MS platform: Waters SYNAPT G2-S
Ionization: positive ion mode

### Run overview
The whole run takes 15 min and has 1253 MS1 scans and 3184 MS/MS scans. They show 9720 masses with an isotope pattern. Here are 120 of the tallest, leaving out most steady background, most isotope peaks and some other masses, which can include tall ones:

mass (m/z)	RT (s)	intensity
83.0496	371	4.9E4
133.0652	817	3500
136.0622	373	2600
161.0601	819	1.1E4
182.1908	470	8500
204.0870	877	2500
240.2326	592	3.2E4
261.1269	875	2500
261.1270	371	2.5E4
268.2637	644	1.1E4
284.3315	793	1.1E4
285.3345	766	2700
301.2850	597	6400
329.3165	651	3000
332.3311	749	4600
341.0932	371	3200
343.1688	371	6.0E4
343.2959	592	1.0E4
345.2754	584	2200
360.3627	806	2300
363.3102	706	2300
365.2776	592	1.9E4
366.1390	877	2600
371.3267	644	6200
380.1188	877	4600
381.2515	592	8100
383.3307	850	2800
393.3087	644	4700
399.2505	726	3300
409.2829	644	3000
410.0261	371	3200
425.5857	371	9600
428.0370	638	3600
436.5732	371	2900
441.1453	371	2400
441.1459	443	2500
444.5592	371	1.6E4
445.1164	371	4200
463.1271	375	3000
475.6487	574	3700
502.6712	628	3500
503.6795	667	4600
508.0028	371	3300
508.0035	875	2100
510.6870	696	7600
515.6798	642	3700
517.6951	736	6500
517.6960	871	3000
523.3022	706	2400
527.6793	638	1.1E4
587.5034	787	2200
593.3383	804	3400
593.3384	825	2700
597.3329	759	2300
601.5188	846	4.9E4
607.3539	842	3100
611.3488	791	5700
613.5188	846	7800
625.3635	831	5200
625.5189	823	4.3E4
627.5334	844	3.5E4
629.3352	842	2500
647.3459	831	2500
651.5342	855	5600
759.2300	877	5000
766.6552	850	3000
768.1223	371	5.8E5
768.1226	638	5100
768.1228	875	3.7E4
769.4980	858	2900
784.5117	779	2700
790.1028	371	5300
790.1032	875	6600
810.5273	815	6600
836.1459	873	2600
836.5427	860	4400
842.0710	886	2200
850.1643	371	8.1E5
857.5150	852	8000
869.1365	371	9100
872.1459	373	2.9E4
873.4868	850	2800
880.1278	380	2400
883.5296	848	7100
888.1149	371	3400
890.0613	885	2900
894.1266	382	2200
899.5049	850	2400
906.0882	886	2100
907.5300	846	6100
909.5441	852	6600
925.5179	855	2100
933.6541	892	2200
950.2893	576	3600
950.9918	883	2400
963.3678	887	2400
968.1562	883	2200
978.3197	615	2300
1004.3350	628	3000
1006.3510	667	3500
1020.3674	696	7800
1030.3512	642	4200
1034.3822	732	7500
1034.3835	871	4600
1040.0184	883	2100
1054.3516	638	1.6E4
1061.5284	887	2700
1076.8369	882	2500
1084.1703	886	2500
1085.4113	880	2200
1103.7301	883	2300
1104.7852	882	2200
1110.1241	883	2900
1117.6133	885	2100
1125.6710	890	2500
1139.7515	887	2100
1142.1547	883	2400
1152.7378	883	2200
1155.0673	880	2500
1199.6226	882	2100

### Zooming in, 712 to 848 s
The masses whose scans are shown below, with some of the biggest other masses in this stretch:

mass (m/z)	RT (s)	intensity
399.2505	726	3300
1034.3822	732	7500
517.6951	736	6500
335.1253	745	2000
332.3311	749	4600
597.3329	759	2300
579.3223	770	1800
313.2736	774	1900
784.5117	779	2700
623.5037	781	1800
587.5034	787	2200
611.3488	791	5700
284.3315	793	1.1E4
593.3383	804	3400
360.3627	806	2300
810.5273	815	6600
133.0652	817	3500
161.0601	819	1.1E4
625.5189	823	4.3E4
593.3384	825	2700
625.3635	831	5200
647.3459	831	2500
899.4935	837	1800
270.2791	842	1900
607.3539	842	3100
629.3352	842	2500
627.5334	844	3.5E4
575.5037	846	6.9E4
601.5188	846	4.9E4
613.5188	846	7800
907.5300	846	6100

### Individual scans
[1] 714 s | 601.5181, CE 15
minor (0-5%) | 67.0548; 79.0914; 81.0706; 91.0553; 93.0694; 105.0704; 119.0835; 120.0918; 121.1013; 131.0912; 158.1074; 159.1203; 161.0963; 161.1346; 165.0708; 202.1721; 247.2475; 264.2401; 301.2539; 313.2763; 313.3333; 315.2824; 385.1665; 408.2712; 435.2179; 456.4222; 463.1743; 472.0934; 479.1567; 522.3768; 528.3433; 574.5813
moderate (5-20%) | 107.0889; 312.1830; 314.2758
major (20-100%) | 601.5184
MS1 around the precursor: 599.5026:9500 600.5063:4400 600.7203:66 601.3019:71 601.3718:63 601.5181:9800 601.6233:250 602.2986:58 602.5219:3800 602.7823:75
Ion formula probably C39H69O4+.

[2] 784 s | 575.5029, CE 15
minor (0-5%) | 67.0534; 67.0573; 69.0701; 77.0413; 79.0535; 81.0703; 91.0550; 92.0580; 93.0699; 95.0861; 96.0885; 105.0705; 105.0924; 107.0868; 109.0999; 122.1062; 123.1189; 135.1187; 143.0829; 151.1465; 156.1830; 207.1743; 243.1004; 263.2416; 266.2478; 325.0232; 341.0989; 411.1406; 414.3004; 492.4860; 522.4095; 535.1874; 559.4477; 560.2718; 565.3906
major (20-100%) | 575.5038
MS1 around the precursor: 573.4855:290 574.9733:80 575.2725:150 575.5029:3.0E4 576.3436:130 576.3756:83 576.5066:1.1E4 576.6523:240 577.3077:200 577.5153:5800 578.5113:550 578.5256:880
Ion formula probably C37H67O4+. This spectrum alone may not be enough to confirm it.

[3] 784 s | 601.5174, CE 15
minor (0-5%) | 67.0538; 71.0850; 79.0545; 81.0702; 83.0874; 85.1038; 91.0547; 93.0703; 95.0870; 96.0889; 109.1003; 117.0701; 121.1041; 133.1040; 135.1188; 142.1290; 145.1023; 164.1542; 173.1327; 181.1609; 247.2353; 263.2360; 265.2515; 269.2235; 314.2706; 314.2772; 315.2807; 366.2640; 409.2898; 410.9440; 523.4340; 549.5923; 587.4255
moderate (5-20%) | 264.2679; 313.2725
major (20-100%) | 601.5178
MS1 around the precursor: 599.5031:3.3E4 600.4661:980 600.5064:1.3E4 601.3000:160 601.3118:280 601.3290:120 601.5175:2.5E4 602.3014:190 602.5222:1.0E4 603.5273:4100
Ion formula probably C39H69O4+. A better scan would help confirm this.

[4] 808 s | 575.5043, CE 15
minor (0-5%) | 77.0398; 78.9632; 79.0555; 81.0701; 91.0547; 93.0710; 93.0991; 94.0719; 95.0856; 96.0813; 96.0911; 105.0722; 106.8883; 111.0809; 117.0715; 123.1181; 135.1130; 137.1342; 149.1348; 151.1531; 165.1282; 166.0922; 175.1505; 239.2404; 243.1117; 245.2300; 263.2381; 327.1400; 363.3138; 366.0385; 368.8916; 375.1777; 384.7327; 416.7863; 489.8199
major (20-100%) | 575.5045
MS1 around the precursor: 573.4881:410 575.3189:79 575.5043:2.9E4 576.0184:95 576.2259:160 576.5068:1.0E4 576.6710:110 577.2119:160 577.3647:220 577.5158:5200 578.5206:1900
Formula: undetermined. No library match.

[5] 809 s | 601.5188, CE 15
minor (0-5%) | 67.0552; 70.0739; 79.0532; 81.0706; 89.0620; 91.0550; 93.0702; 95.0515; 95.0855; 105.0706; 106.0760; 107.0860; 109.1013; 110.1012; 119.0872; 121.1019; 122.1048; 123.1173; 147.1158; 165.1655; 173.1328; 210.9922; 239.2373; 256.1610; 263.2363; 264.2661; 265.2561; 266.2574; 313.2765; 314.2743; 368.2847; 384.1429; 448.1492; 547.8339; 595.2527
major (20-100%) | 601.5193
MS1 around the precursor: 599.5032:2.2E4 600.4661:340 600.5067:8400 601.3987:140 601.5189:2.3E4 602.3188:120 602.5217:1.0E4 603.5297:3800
Ion formula probably C39H69O4+.
Peak formulas, by exact mass:
- 67.0552 = C5H7+
- 79.0532 = C6H7+
- 81.0706 = C6H9+
- 91.0550 = C7H7+
- 93.0702 = C7H9+
- 95.0855 = C7H11+
- 105.0706 = C8H9+
- 107.0860 = C8H11+
- 109.1013 = C8H13+
- 121.1019 = C9H13+
- 123.1173 = C9H15+
- 147.1158 = C11H15+
- 173.1328 = C13H17+
- 239.2373 = C16H31O+
- 263.2363 = C18H31O+
- 601.5193 = C39H69O4+ precursor

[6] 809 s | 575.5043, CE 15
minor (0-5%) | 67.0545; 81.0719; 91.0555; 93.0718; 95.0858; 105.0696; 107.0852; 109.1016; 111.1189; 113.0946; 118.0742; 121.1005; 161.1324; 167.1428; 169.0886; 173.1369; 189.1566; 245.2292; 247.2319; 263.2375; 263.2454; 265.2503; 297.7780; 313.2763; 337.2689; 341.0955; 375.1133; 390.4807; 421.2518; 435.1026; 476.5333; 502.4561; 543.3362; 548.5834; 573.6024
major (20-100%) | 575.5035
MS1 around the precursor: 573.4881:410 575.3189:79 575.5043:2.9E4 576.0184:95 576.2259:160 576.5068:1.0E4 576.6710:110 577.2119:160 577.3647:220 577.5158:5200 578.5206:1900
Formula: undetermined. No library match.

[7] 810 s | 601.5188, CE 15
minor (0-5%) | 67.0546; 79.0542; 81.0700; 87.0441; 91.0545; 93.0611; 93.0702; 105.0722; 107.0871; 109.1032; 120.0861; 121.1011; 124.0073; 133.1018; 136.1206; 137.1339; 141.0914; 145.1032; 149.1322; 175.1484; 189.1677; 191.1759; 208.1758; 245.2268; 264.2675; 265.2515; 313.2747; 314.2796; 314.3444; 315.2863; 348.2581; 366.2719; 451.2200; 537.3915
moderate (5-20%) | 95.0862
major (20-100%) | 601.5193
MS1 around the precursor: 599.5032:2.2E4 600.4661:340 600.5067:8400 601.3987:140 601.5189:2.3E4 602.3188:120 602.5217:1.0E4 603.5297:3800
Formula: undetermined. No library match.

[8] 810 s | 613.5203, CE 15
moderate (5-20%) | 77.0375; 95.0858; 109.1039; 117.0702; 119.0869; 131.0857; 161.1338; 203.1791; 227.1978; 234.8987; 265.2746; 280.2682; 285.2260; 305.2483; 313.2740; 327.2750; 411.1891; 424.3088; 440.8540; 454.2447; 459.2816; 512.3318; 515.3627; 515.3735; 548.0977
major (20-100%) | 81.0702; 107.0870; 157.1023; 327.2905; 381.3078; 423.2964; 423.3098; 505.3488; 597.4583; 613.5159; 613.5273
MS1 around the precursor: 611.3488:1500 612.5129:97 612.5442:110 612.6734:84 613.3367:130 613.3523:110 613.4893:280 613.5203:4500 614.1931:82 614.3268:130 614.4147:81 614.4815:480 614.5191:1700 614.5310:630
Formula: undetermined. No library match.

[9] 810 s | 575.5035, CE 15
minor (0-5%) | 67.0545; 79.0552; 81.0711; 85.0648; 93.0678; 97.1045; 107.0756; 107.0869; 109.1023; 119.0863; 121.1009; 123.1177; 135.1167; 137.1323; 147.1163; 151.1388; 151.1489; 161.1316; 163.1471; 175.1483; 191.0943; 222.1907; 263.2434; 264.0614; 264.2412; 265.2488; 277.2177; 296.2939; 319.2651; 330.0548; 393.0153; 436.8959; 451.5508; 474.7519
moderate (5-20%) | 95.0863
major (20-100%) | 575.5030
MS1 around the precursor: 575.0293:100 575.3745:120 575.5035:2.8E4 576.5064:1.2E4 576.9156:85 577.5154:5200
Ion formula probably C37H67O4+. This spectrum alone may not be enough to confirm it. Confidence 0.59.
Peak formulas, by exact mass:
- 67.0545 = C5H7+
- 79.0552 = C6H7+
- 81.0711 = C6H9+
- 85.0648 = C5H9O+
- 93.0678 = C7H9+
- 95.0863 = C7H11+
- 107.0869 = C8H11+
- 109.1023 = C8H13+
- 119.0863 = C9H11+
- 121.1009 = C9H13+
- 123.1177 = C9H15+
- 135.1167 = C10H15+
- 137.1323 = C10H17+
- 147.1163 = C11H15+
- 151.1489 = C11H19+
- 161.1316 = C12H17+
- 163.1471 = C12H19+
- 175.1483 = C13H19+
- 265.2488 = C18H33O+
- 277.2177 = C18H29O2+
- 319.2651 = C21H35O2+
- 575.5030 = C37H67O4+ precursor

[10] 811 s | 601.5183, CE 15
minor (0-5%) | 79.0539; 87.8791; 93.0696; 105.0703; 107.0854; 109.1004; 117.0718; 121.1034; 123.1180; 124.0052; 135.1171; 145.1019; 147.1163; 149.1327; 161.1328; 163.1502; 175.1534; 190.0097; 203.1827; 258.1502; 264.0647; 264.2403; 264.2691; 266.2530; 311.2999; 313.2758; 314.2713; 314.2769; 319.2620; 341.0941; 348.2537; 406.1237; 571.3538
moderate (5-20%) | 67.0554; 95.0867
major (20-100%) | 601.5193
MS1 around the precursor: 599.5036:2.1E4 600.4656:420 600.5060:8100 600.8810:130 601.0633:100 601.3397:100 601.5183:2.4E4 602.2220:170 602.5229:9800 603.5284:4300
Formula: undetermined. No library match.

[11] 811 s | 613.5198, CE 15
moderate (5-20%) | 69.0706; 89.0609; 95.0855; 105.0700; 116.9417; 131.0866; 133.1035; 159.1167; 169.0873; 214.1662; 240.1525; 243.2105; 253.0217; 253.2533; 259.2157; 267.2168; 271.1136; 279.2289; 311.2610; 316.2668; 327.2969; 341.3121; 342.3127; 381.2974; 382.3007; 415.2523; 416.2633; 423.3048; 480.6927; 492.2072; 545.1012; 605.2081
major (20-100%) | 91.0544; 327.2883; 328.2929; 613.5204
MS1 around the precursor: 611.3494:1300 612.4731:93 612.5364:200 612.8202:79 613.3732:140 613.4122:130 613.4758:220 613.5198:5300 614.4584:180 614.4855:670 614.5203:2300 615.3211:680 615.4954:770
Formula: undetermined. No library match.

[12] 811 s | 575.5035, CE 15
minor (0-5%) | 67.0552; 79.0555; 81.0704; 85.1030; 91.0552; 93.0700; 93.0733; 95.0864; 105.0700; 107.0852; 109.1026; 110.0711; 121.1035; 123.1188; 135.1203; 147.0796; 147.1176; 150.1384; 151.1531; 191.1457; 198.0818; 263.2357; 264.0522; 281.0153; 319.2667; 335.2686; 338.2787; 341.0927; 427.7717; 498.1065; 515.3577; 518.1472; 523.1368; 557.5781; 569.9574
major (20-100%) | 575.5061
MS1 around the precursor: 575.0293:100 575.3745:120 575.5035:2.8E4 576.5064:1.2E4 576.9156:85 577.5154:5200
Ion formula probably C37H67O4+. This spectrum alone may not be enough to confirm it. Confidence 0.79.
Peak formulas, by exact mass:
- 67.0552 = C5H7+
- 79.0555 = C6H7+
- 81.0704 = C6H9+
- 91.0552 = C7H7+
- 93.0700 = C7H9+
- 95.0864 = C7H11+
- 105.0700 = C8H9+
- 107.0852 = C8H11+
- 109.1026 = C8H13+
- 147.0796 = C10H11O+
- 147.1176 = C11H15+
- 263.2357 = C18H31O+
- 575.5061 = C37H67O4+ precursor

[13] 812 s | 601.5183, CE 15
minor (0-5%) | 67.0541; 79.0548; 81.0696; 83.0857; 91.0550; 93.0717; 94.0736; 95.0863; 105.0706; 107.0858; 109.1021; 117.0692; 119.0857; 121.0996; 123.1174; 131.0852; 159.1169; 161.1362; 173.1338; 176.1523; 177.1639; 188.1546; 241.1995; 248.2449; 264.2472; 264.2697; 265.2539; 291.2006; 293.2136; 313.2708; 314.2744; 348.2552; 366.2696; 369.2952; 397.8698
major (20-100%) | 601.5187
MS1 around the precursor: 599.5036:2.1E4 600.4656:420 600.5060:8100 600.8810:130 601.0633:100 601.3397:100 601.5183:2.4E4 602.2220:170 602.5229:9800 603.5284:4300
Formula: undetermined. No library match.

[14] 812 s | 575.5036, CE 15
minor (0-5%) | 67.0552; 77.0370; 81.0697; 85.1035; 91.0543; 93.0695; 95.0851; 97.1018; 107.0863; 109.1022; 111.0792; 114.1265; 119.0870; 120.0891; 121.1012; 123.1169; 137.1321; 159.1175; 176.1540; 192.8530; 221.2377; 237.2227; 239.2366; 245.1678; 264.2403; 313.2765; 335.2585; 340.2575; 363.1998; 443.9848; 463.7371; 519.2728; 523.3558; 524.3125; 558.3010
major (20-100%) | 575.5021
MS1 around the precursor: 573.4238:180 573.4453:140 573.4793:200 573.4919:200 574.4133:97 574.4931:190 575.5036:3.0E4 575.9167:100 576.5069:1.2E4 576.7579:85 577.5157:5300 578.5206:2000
Ion formula probably C37H67O4+.
Peak formulas, by exact mass:
- 67.0552 = C5H7+
- 77.0370 = C6H5+
- 81.0697 = C6H9+
- 91.0543 = C7H7+
- 93.0695 = C7H9+
- 95.0851 = C7H11+
- 97.1018 = C7H13+
- 107.0863 = C8H11+
- 109.1022 = C8H13+
- 111.0792 = C7H11O+
- 121.1012 = C9H13+
- 123.1169 = C9H15+
- 137.1321 = C10H17+
- 159.1175 = C12H15+
- 237.2227 = C16H29O+
- 239.2366 = C16H31O+
- 335.2585 = C21H35O3+
- 575.5021 = C37H67O4+ precursor

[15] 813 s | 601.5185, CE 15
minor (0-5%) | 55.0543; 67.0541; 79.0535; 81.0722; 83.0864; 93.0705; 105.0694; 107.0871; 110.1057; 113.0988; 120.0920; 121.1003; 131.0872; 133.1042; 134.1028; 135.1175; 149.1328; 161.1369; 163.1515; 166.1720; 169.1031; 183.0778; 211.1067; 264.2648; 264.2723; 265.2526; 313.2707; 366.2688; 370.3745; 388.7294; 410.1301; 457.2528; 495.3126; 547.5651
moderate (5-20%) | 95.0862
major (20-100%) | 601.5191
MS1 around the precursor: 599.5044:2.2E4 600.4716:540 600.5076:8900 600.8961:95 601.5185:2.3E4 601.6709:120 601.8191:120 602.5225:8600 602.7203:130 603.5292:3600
Ion formula probably C39H69O4+.

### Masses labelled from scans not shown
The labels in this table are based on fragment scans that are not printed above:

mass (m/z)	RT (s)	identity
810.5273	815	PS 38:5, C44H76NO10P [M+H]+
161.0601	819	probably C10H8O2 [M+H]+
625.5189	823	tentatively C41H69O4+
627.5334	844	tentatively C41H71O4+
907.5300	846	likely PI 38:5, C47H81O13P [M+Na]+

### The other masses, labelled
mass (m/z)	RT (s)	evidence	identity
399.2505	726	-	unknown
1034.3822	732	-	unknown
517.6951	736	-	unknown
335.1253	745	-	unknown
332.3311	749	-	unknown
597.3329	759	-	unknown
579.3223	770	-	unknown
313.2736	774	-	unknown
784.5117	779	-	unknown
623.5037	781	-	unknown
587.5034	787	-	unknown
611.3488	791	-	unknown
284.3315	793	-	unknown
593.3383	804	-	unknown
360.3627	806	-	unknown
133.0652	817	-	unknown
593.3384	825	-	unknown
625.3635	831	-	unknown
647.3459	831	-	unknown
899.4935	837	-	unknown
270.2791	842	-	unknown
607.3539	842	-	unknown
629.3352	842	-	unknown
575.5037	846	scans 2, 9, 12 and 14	tentatively C37H67O4+
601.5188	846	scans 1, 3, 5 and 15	tentatively C39H69O4+
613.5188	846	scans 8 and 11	unknown